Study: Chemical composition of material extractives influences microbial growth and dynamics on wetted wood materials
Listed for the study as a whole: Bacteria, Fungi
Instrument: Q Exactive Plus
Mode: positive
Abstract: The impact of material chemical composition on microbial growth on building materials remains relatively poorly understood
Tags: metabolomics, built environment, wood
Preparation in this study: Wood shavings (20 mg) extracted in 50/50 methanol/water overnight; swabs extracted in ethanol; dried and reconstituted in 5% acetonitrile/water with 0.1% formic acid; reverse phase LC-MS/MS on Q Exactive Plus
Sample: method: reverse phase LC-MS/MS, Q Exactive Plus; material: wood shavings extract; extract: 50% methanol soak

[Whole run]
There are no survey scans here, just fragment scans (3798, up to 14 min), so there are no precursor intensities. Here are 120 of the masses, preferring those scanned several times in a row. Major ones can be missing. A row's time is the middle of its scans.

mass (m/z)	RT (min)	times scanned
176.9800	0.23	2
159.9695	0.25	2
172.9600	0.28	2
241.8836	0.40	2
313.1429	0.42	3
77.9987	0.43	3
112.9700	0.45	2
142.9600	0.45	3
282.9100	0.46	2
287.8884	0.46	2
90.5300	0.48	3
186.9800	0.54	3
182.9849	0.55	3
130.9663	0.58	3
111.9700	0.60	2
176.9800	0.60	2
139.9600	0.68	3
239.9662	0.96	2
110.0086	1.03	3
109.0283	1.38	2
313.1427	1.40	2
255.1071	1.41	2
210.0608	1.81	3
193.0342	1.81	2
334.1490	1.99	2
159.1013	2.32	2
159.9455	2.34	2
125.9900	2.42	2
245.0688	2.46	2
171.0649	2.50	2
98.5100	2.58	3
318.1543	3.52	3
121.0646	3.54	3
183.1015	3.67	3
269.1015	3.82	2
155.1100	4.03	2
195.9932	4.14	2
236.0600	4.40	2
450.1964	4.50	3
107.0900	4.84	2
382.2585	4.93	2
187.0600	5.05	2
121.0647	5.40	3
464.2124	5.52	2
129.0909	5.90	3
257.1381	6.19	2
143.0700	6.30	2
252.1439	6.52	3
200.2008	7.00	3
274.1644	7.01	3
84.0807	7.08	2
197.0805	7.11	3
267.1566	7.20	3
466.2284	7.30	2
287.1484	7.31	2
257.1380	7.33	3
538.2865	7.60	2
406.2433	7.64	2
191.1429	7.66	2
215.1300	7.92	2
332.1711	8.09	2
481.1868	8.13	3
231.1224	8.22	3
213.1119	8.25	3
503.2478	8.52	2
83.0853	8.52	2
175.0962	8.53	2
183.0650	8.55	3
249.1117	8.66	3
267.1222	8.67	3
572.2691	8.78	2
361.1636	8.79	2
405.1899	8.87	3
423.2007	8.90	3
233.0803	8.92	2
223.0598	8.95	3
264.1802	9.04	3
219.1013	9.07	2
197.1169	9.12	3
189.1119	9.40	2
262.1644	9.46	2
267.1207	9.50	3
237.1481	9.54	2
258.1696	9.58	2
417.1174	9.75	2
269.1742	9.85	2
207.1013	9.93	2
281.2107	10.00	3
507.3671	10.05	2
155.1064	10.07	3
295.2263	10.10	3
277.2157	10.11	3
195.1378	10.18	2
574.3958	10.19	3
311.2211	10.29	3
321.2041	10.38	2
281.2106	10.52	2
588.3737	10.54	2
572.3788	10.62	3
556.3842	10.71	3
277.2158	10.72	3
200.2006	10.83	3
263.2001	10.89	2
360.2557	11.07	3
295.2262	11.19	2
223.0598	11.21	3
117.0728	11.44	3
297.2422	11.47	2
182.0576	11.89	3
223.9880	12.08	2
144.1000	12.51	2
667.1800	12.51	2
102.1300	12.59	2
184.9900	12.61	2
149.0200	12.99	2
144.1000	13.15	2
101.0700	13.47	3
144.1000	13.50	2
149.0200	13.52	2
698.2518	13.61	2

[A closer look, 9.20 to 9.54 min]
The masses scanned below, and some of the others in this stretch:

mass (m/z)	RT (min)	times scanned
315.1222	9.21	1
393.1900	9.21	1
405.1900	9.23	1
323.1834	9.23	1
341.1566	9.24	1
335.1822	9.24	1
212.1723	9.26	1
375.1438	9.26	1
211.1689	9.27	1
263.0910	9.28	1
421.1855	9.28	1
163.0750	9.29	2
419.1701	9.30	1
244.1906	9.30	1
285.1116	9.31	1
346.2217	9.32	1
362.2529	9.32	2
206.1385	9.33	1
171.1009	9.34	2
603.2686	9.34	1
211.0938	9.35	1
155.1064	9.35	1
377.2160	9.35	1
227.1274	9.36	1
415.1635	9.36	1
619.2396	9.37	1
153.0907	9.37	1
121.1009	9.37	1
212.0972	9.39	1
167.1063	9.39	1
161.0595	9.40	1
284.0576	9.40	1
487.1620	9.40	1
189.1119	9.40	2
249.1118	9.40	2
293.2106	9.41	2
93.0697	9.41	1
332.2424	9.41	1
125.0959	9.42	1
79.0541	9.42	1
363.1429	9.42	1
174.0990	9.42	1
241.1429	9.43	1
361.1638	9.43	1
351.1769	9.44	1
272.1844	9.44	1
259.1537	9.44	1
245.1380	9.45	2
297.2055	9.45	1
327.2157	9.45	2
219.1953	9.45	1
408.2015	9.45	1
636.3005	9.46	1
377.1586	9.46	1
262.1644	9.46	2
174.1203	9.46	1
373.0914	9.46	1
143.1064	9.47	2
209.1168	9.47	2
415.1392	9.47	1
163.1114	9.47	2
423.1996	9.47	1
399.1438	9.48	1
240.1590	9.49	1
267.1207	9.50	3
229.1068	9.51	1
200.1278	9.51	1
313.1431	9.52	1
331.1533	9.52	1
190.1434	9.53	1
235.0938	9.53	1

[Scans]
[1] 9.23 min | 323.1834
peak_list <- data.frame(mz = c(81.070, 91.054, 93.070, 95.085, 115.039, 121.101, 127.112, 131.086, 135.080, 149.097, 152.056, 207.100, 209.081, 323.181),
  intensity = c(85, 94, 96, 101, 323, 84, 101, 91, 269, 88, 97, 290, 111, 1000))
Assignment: Low-mass fragments fit 135.080 C9H11O+, 131.086 C10H11+, 127.112 C8H15O+, 121.101 C9H13+, 115.039 C5H7O3+, 95.085 C7H11+, 93.070 C7H9+, 91.054 C7H7+, 81.070 C6H9+.

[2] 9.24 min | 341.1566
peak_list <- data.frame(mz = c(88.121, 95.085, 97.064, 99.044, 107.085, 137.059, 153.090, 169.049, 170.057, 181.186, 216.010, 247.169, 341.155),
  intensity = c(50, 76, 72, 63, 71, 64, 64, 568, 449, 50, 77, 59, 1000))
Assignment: Low-mass fragments fit 107.085 C8H11+, 99.044 C5H7O2+, 95.085 C7H11+. Tentative formulas, best first: C15H26NaO7+ 0.43.

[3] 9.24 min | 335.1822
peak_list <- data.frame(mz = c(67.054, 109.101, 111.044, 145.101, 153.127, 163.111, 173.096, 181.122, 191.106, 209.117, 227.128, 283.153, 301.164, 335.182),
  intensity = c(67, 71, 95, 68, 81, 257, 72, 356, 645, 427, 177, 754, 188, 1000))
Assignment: Low-mass fragments fit 163.111 C11H15O+, 153.127 C10H17O+, 145.101 C11H13+, 111.044 C6H7O2+, 109.101 C8H13+, 67.054 C5H7+. Tentative formulas, best first: C17H28NaO5+ 0.09.

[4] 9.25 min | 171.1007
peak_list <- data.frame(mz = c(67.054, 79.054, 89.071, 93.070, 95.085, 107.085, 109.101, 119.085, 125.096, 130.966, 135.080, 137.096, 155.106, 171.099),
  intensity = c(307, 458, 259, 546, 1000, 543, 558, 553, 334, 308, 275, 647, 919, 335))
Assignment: The ion is C9H15O3+. Estimated probability 1.00.
Fragment ions: 135.080 C9H11O+ (loss of 2 H2O); 125.096 C8H13O+ (loss of CH2O2); 109.101 C8H13+ (loss of CH2O3); 107.085 C8H11+ (loss of CH2O2 + H2O); 95.085 C7H11+ (loss of C2H4O3); 93.070 C7H9+ (loss of C2H6O3); 79.054 C6H7+ (loss of C3H8O3); 67.054 C5H7+

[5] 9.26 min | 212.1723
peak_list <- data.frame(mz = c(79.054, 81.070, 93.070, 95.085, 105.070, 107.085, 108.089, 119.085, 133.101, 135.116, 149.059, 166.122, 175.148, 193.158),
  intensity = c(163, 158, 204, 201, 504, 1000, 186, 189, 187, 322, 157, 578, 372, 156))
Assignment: Ion C13H23O2+, likely [M+H]+ of C13H22O2; structure open. What was isolated is the M+1 isotope of that ion. Estimated probability 0.84.

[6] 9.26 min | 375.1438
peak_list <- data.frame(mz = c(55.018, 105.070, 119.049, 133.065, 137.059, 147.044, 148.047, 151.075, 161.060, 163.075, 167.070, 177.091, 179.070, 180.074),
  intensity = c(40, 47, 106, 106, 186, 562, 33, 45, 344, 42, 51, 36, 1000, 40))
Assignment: Ion C20H23O7+, likely [M+H]+ of C20H22O7; structure open. Estimated probability 0.76.
Candidates for C20H22O7 [M+H]+, with the chance of each: Erythro-Guaiacylglycerol-beta-coniferyl aldehyde ether, COc1cc(C(O)C(CO)Oc2ccc(C=CC=O)cc2OC)ccc1O 0.21; COc1cc(C(O)C(O)COc2ccc(C=CC=O)cc2OC)ccc1O 0.12; other 0.67
Fragment ions: 179.070 C10H11O3+; 167.070 C9H11O3+; 163.075 C10H11O2+; 161.060 C10H9O2+; 151.075 C9H11O2+; 147.044 C9H7O2+; 137.059 C8H9O2+; 133.065 C9H9O+; 119.049 C8H7O+; 105.070 C8H9+; 55.018 C3H3O+

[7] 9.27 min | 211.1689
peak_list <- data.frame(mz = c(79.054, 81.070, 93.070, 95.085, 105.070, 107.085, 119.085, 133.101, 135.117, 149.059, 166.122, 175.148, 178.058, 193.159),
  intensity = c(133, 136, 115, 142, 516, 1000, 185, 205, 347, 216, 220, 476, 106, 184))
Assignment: Ion C13H23O2+, likely [M+H]+ of C13H22O2; structure open. Estimated probability 0.88.
Candidates for C13H22O2 [M+H]+, with the chance of each: CC(=O)CCC=C(C)CCC(=O)C(C)C (in silico) 0.09; C=C1CCC(O)C(C)(C)C1CCC(C)=O 0.07; 4-(4-hydroxy-2,6,6-trimethylcyclohexen-1-yl)butan-2-one, CC(=O)CCC1=C(C)CC(O)CC1(C)C 0.04; other 0.80
Fragment ions: 193.159 C13H21O+ (loss of H2O); 175.148 C13H19+ (loss of 2 H2O); 135.117 C10H15+ (loss of C3H8O2); 133.101 C10H13+; 107.085 C8H11+; 105.070 C8H9+; 95.085 C7H11+; 93.070 C7H9+; 81.070 C6H9+; 79.054 C6H7+

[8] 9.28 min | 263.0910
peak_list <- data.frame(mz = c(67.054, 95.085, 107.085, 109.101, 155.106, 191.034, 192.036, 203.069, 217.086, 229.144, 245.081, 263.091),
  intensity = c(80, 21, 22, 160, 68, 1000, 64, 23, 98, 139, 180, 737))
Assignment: The ion is C14H15O5+. Estimated probability 1.00.
Fragment ions: 263.091 C14H15O5+ (precursor); 245.081 C14H13O4+ (loss of H2O); 217.086 C13H13O3+ (loss of CH2O2); 191.034 C10H7O4+ (loss of C4H8O); 67.054 C5H7+

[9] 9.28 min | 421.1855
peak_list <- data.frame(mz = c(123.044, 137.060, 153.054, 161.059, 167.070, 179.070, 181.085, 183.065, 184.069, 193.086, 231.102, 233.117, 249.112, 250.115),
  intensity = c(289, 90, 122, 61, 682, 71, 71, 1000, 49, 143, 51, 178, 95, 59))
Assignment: Ion C22H29O8+, likely [M+H]+ of C22H28O8; structure open. Estimated probability 0.91.
Candidates for C22H28O8 [M+H]+, with the chance of each: COc1cc(CC2COCC2Cc2cc(OC)c(O)c(OC)c2O)cc(OC)c1O (in silico) 0.16; other 0.84
Fragment ions: 249.112 C14H17O4+; 233.117 C14H17O3+; 231.102 C14H15O3+; 193.086 C11H13O3+; 183.065 C9H11O4+; 181.085 C10H13O3+; 179.070 C10H11O3+; 167.070 C9H11O3+; 161.059 C10H9O2+; 153.054 C8H9O3+; 137.060 C8H9O2+; 123.044 C7H7O2+

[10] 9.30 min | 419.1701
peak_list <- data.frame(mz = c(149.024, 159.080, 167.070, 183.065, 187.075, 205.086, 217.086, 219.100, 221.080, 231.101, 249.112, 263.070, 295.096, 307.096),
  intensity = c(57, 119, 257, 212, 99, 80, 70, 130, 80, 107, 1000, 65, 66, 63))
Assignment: Ion C22H27O8+, likely [M+H]+ of C22H26O8; structure open. Estimated probability 0.78.
Candidates for C22H26O8 [M+H]+, with the chance of each: syringaresinol, COc1cc(C2OCC3C(c4cc(OC)c(O)c(OC)c4)OCC23)cc(OC)c1O 0.08; COc1cc2c(c(OC)c1O)C1c3c(cc(OC)c(O)c3OC)OCC(C2)C1CO 0.06; other 0.86
Fragment ions: 307.096 C19H15O4+; 249.112 C14H17O4+; 231.101 C14H15O3+; 221.080 C12H13O4+; 217.086 C13H13O3+; 205.086 C12H13O3+; 187.075 C12H11O2+; 183.065 C9H11O4+; 167.070 C9H11O3+; 159.080 C11H11O+; 149.024 C8H5O3+

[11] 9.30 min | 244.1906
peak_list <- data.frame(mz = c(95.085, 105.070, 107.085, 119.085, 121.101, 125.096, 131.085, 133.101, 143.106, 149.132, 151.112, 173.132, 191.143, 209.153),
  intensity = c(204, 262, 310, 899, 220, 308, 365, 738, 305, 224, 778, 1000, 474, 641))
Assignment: Ion C13H26NO3+, likely [M+NH4]+ of C13H22O3; structure open. Estimated probability 0.96.
Fragment ions: 209.153 C13H21O2+ (loss of H2O + NH3); 191.143 C13H19O+ (loss of 2 H2O + NH3); 173.132 C13H17+; 151.112 C10H15O+; 149.132 C11H17+; 143.106 C8H15O2+; 133.101 C10H13+; 131.085 C10H11+; 125.096 C8H13O+; 121.101 C9H13+; 119.085 C9H11+; 107.085 C8H11+; 105.070 C8H9+; 95.085 C7H11+

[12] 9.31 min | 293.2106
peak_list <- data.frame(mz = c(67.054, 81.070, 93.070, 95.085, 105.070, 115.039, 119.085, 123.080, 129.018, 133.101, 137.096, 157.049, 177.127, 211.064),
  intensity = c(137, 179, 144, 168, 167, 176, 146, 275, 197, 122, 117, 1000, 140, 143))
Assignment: Low-mass fragments fit 133.101 C10H13+, 123.080 C8H11O+, 119.085 C9H11+, 115.039 C5H7O3+, 105.070 C8H9+, 95.085 C7H11+, 93.070 C7H9+, 81.070 C6H9+, 67.054 C5H7+.

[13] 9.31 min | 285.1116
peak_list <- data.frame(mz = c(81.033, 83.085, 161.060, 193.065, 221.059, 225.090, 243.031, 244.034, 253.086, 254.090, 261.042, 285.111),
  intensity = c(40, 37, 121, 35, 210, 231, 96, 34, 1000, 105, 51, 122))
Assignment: The ion is C17H17O4+. Estimated probability 1.00.
Fragment ions: 285.111 C17H17O4+ (precursor); 253.086 C16H13O3+ (loss of CH4O); 225.090 C15H13O2+ (loss of C2H4O2); 221.059 C15H9O2+; 161.060 C10H9O2+

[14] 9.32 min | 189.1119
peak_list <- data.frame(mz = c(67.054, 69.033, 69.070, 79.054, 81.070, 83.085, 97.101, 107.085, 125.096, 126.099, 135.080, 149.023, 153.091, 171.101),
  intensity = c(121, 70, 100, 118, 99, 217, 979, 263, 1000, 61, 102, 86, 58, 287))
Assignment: Neutral formula C9H16O4 ([M+H]+); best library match Azelaic acid, SMILES OC(=O)CCCCCCCC(=O)O. Shorthand FA 9:1;O2. Compound class: Fatty Acyls.
Fragment ions: 171.101 C9H15O3+ (loss of H2O); 153.091 C9H13O2+ (loss of 2 H2O); 135.080 C9H11O+ (loss of 3 H2O); 125.096 C8H13O+ (loss of CH2O2 + H2O); 107.085 C8H11+; 97.101 C7H13+ (loss of C2H4O4); 83.085 C6H11+; 81.070 C6H9+; 79.054 C6H7+; 69.070 C5H9+; 69.033 C4H5O+; 67.054 C5H7+

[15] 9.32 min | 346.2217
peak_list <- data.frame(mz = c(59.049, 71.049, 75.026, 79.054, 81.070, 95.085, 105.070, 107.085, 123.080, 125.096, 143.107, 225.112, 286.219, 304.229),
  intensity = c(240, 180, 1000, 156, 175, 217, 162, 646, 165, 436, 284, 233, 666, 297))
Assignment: Low-mass fragments fit 143.107 C8H15O2+, 125.096 C8H13O+, 123.080 C8H11O+, 107.085 C8H11+, 105.070 C8H9+, 95.085 C7H11+, 81.070 C6H9+, 79.054 C6H7+, 71.049 C4H7O+, 59.049 C3H7O+.

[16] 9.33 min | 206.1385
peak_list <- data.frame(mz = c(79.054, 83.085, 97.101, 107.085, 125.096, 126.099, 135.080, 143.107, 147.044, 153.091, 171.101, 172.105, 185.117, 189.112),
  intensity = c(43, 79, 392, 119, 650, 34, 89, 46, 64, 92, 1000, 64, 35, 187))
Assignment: Appears at about the same time as scan 14, and the two masses fit one molecule, C9H16O4, as [M+H]+ there and [M+NH4]+ here. That would make the ion C9H20NO4+.
Candidates for C9H16O4 [M+NH4]+, with the chance of each: Azelaic acid, O=C(O)CCCCCCCC(=O)O 0.36; other 0.64
Fragment ions: 189.112 C9H17O4+ (loss of NH3); 171.101 C9H15O3+ (loss of H2O + NH3); 153.091 C9H13O2+ (loss of 2 H2O + NH3); 143.107 C8H15O2+ (loss of CH5NO2); 135.080 C9H11O+; 125.096 C8H13O+; 107.085 C8H11+; 97.101 C7H13+; 83.085 C6H11+; 79.054 C6H7+

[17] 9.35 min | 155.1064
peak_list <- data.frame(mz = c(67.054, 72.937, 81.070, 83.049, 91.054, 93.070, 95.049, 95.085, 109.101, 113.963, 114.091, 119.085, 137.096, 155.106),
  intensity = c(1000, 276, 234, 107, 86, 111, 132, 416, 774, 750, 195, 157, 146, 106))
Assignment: Ion C9H15O2+, likely [M+H]+ of C9H14O2; structure open. Estimated probability 0.89.
Candidates for C9H14O2 [M+H]+, with the chance of each: 5-pent-1-enyloxolan-2-one, CCCC=CC1CCC(=O)O1 0.07; other 0.93
Fragment ions: 155.106 C9H15O2+ (precursor); 137.096 C9H13O+ (loss of H2O); 119.085 C9H11+ (loss of 2 H2O); 109.101 C8H13+ (loss of CH2O2); 95.085 C7H11+ (loss of C2H4O2); 95.049 C6H7O+ (loss of C3H8O); 93.070 C7H9+ (loss of C2H6O2); 91.054 C7H7+; 83.049 C5H7O+ (loss of C4H8O); 81.070 C6H9+ (loss of C3H6O2); 67.054 C5H7+ (loss of C4H8O2)

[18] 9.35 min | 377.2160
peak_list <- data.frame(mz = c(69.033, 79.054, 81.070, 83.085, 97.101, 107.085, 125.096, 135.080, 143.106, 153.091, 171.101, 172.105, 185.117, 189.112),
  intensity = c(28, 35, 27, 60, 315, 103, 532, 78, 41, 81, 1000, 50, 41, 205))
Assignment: Appears at about the same time as scan 14, and the two masses fit one molecule, C9H16O4, as [M+H]+ there and [2M+H]+ here. So this ion is probably C18H33O8+.
Fragment ions: 189.112 C9H17O4+; 185.117 C10H17O3+; 171.101 C9H15O3+; 153.091 C9H13O2+; 143.106 C8H15O2+; 135.080 C9H11O+; 125.096 C8H13O+; 107.085 C8H11+; 97.101 C7H13+; 83.085 C6H11+

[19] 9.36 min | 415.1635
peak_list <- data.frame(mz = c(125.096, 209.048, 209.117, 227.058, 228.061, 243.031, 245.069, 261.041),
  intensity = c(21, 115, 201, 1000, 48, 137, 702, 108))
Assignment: Tentative formulas, best first: C17H27N4O6S+ 0.11.

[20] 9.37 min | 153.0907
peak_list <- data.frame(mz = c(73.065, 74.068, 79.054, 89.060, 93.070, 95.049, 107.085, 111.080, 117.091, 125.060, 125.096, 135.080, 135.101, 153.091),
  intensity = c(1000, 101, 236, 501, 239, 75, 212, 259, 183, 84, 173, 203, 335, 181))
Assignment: The ion is C9H13O2+. Estimated probability 1.00.
Fragment ions: 153.091 C9H13O2+ (precursor); 135.080 C9H11O+ (loss of H2O); 125.096 C8H13O+ (loss of CO); 125.060 C7H9O2+ (loss of C2H4); 111.080 C7H11O+ (loss of C2H2O); 107.085 C8H11+ (loss of CH2O2); 95.049 C6H7O+ (loss of C3H6O); 93.070 C7H9+ (loss of C2H4O2); 79.054 C6H7+ (loss of C3H6O2); 73.065 C4H9O+ (loss of C5H4O)

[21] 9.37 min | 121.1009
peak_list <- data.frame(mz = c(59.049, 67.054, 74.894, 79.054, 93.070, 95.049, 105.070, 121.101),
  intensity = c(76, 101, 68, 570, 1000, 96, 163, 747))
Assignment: The ion is C9H13+. Estimated probability 1.00.
Fragment ions: 121.101 C9H13+ (precursor); 105.070 C8H9+ (loss of CH4); 93.070 C7H9+ (loss of C2H4); 79.054 C6H7+ (loss of C3H6); 67.054 C5H7+ (loss of C4H6)

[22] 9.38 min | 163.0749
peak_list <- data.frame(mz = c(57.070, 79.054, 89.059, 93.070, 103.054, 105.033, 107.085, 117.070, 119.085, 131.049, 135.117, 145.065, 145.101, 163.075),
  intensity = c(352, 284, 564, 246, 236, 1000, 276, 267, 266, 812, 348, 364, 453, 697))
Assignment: The ion is C10H11O2+. Estimated probability 1.00.
Fragment ions: 163.075 C10H11O2+ (precursor); 145.065 C10H9O+ (loss of H2O); 131.049 C9H7O+ (loss of CH4O); 119.085 C9H11+ (loss of CO2); 117.070 C9H9+ (loss of CH2O2); 107.085 C8H11+ (loss of C2O2); 105.033 C7H5O+ (loss of C3H6O); 103.054 C8H7+ (loss of C2H4O2); 93.070 C7H9+ (loss of C3H2O2); 79.054 C6H7+ (loss of C4H4O2)

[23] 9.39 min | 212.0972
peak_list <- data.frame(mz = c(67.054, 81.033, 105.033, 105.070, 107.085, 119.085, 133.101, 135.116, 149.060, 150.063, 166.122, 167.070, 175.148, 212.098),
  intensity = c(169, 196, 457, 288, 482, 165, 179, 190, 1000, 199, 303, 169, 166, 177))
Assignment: Low-mass fragments fit 135.116 C10H15+, 133.101 C10H13+.

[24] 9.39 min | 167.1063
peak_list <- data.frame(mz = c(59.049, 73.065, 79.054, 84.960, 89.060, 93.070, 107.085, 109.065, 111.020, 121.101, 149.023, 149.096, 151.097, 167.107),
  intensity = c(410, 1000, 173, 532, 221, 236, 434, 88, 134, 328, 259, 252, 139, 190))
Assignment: The ion is C10H15O2+. Estimated probability 0.98.
Fragment ions: 167.107 C10H15O2+ (precursor); 149.096 C10H13O+ (loss of H2O); 121.101 C9H13+ (loss of CH2O2); 109.065 C7H9O+ (loss of C3H6O); 107.085 C8H11+ (loss of C2H4O2); 93.070 C7H9+ (loss of C3H6O2); 79.054 C6H7+ (loss of C4H8O2); 73.065 C4H9O+ (loss of C6H6O); 59.049 C3H7O+

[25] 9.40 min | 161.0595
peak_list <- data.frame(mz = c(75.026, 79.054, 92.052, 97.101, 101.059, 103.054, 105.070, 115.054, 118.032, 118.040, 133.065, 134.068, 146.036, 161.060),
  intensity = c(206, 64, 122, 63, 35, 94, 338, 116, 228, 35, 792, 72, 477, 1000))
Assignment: The ion is C10H9O2+. Estimated probability 1.00.
Fragment ions: 161.060 C10H9O2+ (precursor); 146.036 C9H6O2+•; 133.065 C9H9O+ (loss of CO); 115.054 C9H7+ (loss of CH2O2); 105.070 C8H9+ (loss of C2O2); 103.054 C8H7+ (loss of C2H2O2); 79.054 C6H7+ (loss of C4H2O2)

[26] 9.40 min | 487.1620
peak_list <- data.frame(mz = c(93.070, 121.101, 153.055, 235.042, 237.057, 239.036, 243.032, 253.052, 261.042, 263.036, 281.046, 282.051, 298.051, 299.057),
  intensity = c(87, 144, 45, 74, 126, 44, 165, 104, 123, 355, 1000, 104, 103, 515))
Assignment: Low-mass fragments fit 121.101 C9H13+, 93.070 C7H9+. Tentative formulas, best first: C22H31O10S+ 0.29.

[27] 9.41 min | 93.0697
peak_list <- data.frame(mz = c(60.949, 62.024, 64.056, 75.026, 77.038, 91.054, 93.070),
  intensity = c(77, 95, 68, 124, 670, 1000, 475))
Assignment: Best ion formula, uncertain: C7H9+.

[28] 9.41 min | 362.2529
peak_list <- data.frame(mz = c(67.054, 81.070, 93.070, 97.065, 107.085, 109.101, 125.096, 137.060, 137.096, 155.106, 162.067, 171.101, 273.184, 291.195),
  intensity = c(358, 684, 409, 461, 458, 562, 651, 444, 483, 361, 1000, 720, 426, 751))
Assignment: Best ion formula, uncertain: C18H36NO6+. Estimated probability 0.58.
Candidates for C18H32O6 [M+NH4]+, with the chance of each: delta14-10-PhytoF, CCC(O)C=CC1OC(C(O)CCCCCCCC(=O)O)CC1O 0.10; delta14-9-PhytoF, CCC(O)C=CC(O)C1CC(O)C(CCCCCCCC(=O)O)O1 0.09; FA 18:2+4O, CCC(O)C1CC(O)C(C=CC(O)CCCCCCCC(=O)O)O1 0.04; 2,3-dinor-TXB1, CCCCCC(O)C=CC1OC(O)CC(O)C1CCCCC(=O)O 0.03; other 0.74
Fragment ions: 291.195 C18H27O3+; 273.184 C18H25O2+; 171.101 C9H15O3+; 162.067 C10H10O2+•; 155.106 C9H15O2+; 137.096 C9H13O+; 137.060 C8H9O2+; 125.096 C8H13O+; 109.101 C8H13+; 107.085 C8H11+; 97.065 C6H9O+; 93.070 C7H9+; 81.070 C6H9+; 67.054 C5H7+

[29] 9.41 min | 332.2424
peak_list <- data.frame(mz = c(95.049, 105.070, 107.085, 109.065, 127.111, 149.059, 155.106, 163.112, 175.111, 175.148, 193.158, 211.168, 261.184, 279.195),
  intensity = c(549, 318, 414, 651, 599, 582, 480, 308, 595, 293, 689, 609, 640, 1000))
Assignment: Ion C17H34NO5+, likely [M+NH4]+ of C17H30O5; structure open. Estimated probability 0.76.
Fragment ions: 279.195 C17H27O3+ (loss of 2 H2O + NH3); 261.184 C17H25O2+; 211.168 C13H23O2+; 175.148 C13H19+; 175.111 C12H15O+; 163.112 C11H15O+; 155.106 C9H15O2+; 149.059 C9H9O2+; 127.111 C8H15O+; 109.065 C7H9O+; 107.085 C8H11+; 105.070 C8H9+; 95.049 C6H7O+

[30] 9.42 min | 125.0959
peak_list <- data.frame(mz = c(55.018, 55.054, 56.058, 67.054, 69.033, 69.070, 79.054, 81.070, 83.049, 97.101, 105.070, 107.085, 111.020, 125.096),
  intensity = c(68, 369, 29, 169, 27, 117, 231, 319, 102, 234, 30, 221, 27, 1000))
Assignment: The ion is C8H13O+. Estimated probability 1.00.
Fragment ions: 125.096 C8H13O+ (precursor); 107.085 C8H11+ (loss of H2O); 97.101 C7H13+ (loss of CO); 83.049 C5H7O+ (loss of C3H6); 81.070 C6H9+ (loss of C2H4O); 79.054 C6H7+ (loss of C2H6O); 69.070 C5H9+ (loss of C3H4O); 69.033 C4H5O+ (loss of C4H8); 67.054 C5H7+ (loss of C3H6O); 55.054 C4H7+ (loss of C4H6O); 55.018 C3H3O+ (loss of C5H10)

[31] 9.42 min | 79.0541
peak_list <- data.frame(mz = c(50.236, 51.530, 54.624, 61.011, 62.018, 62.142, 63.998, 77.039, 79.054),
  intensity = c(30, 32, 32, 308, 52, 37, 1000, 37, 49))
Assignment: The ion is C6H7+. Possibly formed in the source.

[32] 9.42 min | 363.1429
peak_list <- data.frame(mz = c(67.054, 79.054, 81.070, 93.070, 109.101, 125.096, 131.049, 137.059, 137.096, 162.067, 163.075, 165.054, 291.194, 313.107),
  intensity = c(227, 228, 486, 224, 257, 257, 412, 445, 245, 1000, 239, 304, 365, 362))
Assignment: Best ion formula, uncertain: C19H23O7+. Estimated probability 0.63.
Fragment ions: 313.107 C18H17O5+; 165.054 C9H9O3+; 163.075 C10H11O2+; 162.067 C10H10O2+•; 137.096 C9H13O+; 137.059 C8H9O2+; 131.049 C9H7O+; 125.096 C8H13O+; 109.101 C8H13+; 93.070 C7H9+; 81.070 C6H9+; 79.054 C6H7+; 67.054 C5H7+

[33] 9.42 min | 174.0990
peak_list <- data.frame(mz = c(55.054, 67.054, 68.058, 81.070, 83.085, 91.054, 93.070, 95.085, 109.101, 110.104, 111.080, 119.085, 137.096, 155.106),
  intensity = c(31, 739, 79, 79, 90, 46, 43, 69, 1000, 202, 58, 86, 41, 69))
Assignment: Low-mass fragments fit 109.101 C8H13+, 95.085 C7H11+, 83.085 C6H11+, 81.070 C6H9+, 67.054 C5H7+.

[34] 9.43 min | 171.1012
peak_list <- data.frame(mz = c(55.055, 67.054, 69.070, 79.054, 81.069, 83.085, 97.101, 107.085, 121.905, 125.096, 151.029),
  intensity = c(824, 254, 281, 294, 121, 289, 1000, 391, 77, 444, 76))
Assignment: The ion is C9H15O3+. Estimated probability 1.00. Likely class: Lactones.
Fragment ions: 125.096 C8H13O+ (loss of CH2O2); 107.085 C8H11+ (loss of CH2O2 + H2O); 97.101 C7H13+ (loss of C2H2O3); 83.085 C6H11+ (loss of C3H4O3); 81.069 C6H9+ (loss of C3H6O3); 79.054 C6H7+ (loss of C3H8O3); 69.070 C5H9+; 67.054 C5H7+; 55.055 C4H7+

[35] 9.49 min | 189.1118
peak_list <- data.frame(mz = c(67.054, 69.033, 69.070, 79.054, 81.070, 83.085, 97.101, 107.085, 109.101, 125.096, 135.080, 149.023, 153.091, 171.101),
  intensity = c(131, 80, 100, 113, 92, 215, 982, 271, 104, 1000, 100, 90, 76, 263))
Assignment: Azelaic acid, C9H16O4, [M+H]+, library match (level 2). SMILES C(CCCCCCC(=O)O)C(=O)O Lipid shorthand: FA 9:1;O2. Class: Lipids and lipid-like molecules / Fatty Acyls.
Fragment ions: 171.101 C9H15O3+ (loss of H2O); 153.091 C9H13O2+ (loss of 2 H2O); 135.080 C9H11O+ (loss of 3 H2O); 125.096 C8H13O+ (loss of CH2O2 + H2O); 107.085 C8H11+; 97.101 C7H13+ (loss of C2H4O4); 83.085 C6H11+; 81.070 C6H9+; 79.054 C6H7+; 69.070 C5H9+; 69.033 C4H5O+; 67.054 C5H7+

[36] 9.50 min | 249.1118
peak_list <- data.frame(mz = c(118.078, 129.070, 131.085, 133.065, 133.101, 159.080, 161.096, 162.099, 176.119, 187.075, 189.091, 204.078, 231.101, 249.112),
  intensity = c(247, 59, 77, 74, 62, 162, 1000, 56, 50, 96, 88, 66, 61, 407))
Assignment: The ion is C14H17O4+. Estimated probability 0.99.
Fragment ions: 249.112 C14H17O4+ (precursor); 231.101 C14H15O3+ (loss of H2O); 189.091 C12H13O2+ (loss of C2H4O2); 187.075 C12H11O2+ (loss of C2H6O2); 161.096 C11H13O+ (loss of C3H4O3); 159.080 C11H11O+ (loss of C3H6O3); 133.101 C10H13+; 133.065 C9H9O+; 131.085 C10H11+; 129.070 C10H9+; 118.078 C9H10+•

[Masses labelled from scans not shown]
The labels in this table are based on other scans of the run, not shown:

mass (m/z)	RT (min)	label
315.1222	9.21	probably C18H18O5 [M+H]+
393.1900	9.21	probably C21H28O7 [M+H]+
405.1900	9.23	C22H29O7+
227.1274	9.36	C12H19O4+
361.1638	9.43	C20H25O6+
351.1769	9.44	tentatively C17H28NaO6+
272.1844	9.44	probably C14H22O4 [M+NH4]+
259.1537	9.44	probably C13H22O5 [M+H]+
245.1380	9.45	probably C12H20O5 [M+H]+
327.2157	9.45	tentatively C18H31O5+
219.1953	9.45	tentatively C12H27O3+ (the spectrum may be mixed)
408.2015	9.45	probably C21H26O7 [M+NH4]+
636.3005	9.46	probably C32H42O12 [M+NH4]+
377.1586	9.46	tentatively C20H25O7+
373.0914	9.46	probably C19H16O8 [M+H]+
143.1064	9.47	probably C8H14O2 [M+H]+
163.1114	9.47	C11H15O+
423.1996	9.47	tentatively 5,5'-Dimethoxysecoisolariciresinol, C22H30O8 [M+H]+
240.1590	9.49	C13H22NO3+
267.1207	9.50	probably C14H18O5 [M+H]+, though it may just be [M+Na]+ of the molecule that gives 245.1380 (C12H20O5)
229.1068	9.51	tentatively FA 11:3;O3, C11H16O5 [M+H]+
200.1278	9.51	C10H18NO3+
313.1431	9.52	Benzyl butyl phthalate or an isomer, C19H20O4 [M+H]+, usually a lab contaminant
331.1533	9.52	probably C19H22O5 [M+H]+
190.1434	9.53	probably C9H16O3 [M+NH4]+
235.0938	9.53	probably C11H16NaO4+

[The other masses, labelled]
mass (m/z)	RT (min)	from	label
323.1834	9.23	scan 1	unassigned
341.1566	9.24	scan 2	unassigned
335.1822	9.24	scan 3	unassigned
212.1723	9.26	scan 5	perhaps an isotope peak of C13H23O2+
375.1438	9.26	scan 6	probably C20H22O7 [M+H]+
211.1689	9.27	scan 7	probably C13H22O2 [M+H]+
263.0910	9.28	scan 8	C14H15O5+
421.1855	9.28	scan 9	probably C22H28O8 [M+H]+
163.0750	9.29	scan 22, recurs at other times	C10H11O2+ (perhaps background, or a peak's tail)
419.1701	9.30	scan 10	probably C22H26O8 [M+H]+
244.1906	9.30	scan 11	probably C13H22O3 [M+NH4]+
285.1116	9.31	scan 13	C17H17O4+
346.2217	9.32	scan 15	unassigned
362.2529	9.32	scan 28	tentatively C18H36NO6+
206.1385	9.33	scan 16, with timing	probably [M+NH4]+ of the molecule that gives 189.1119 (putatively Azelaic acid)
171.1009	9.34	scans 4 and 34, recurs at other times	C9H15O3+ (perhaps background, or a peak's tail)
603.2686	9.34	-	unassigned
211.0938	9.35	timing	probably [M+Na]+ of the molecule that gives 189.1119 (putatively Azelaic acid)
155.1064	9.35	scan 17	probably C9H14O2 [M+H]+
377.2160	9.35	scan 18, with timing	probably [2M+H]+ of the molecule that gives 189.1119 (putatively Azelaic acid)
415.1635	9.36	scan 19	unassigned
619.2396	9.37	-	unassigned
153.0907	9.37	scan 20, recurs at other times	C9H13O2+ (perhaps background, or a peak's tail)
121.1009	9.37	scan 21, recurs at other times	C9H13+ (perhaps background, or a peak's tail)
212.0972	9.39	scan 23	unassigned
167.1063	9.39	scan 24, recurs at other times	C10H15O2+ (perhaps background, or a peak's tail)
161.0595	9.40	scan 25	C10H9O2+
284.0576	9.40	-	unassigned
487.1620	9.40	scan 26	unassigned
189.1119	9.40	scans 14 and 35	putatively Azelaic acid, C9H16O4 [M+H]+
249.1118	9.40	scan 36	C14H17O4+
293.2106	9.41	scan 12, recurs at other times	unassigned (perhaps background, or a peak's tail)
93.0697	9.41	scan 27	tentatively C7H9+
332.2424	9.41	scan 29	probably C17H30O5 [M+NH4]+
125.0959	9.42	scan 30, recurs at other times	C8H13O+ (perhaps background, or a peak's tail)
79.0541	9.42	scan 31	probably C6H7+
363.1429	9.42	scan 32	tentatively C19H23O7+
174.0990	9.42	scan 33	unassigned
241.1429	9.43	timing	probably [M+H-H2O]+ of the molecule that gives 259.1537 (C13H22O5)
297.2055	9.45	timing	probably [M+H-H2O]+ of the molecule that gives 332.2424 (C17H30O5)
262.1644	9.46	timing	probably [M+NH4]+ of the molecule that gives 245.1380 (C12H20O5)
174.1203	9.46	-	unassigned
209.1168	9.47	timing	probably [M+H-2H2O]+ of the molecule that gives 245.1380 (C12H20O5)
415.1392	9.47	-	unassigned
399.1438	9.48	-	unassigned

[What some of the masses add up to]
- At 9.40 min, 4 masses probably come from one molecule, putatively Azelaic acid (C9H16O4): 189.1119 [M+H]+, 211.0938 [M+Na]+, 206.1385 [M+NH4]+ and 377.2160 [2M+H]+.
- At 9.41 min, 2 masses probably come from one molecule, C17H30O5: 332.2424 [M+NH4]+ and 297.2055 [M+H-H2O]+.
- At 9.44 min, 2 masses probably come from one molecule, C13H22O5: 259.1537 [M+H]+ and 241.1429 [M+H-H2O]+.
- At 9.45 min, 3 masses probably come from one molecule, C12H20O5: 245.1380 [M+H]+, 262.1644 [M+NH4]+ and 209.1168 [M+H-2H2O]+.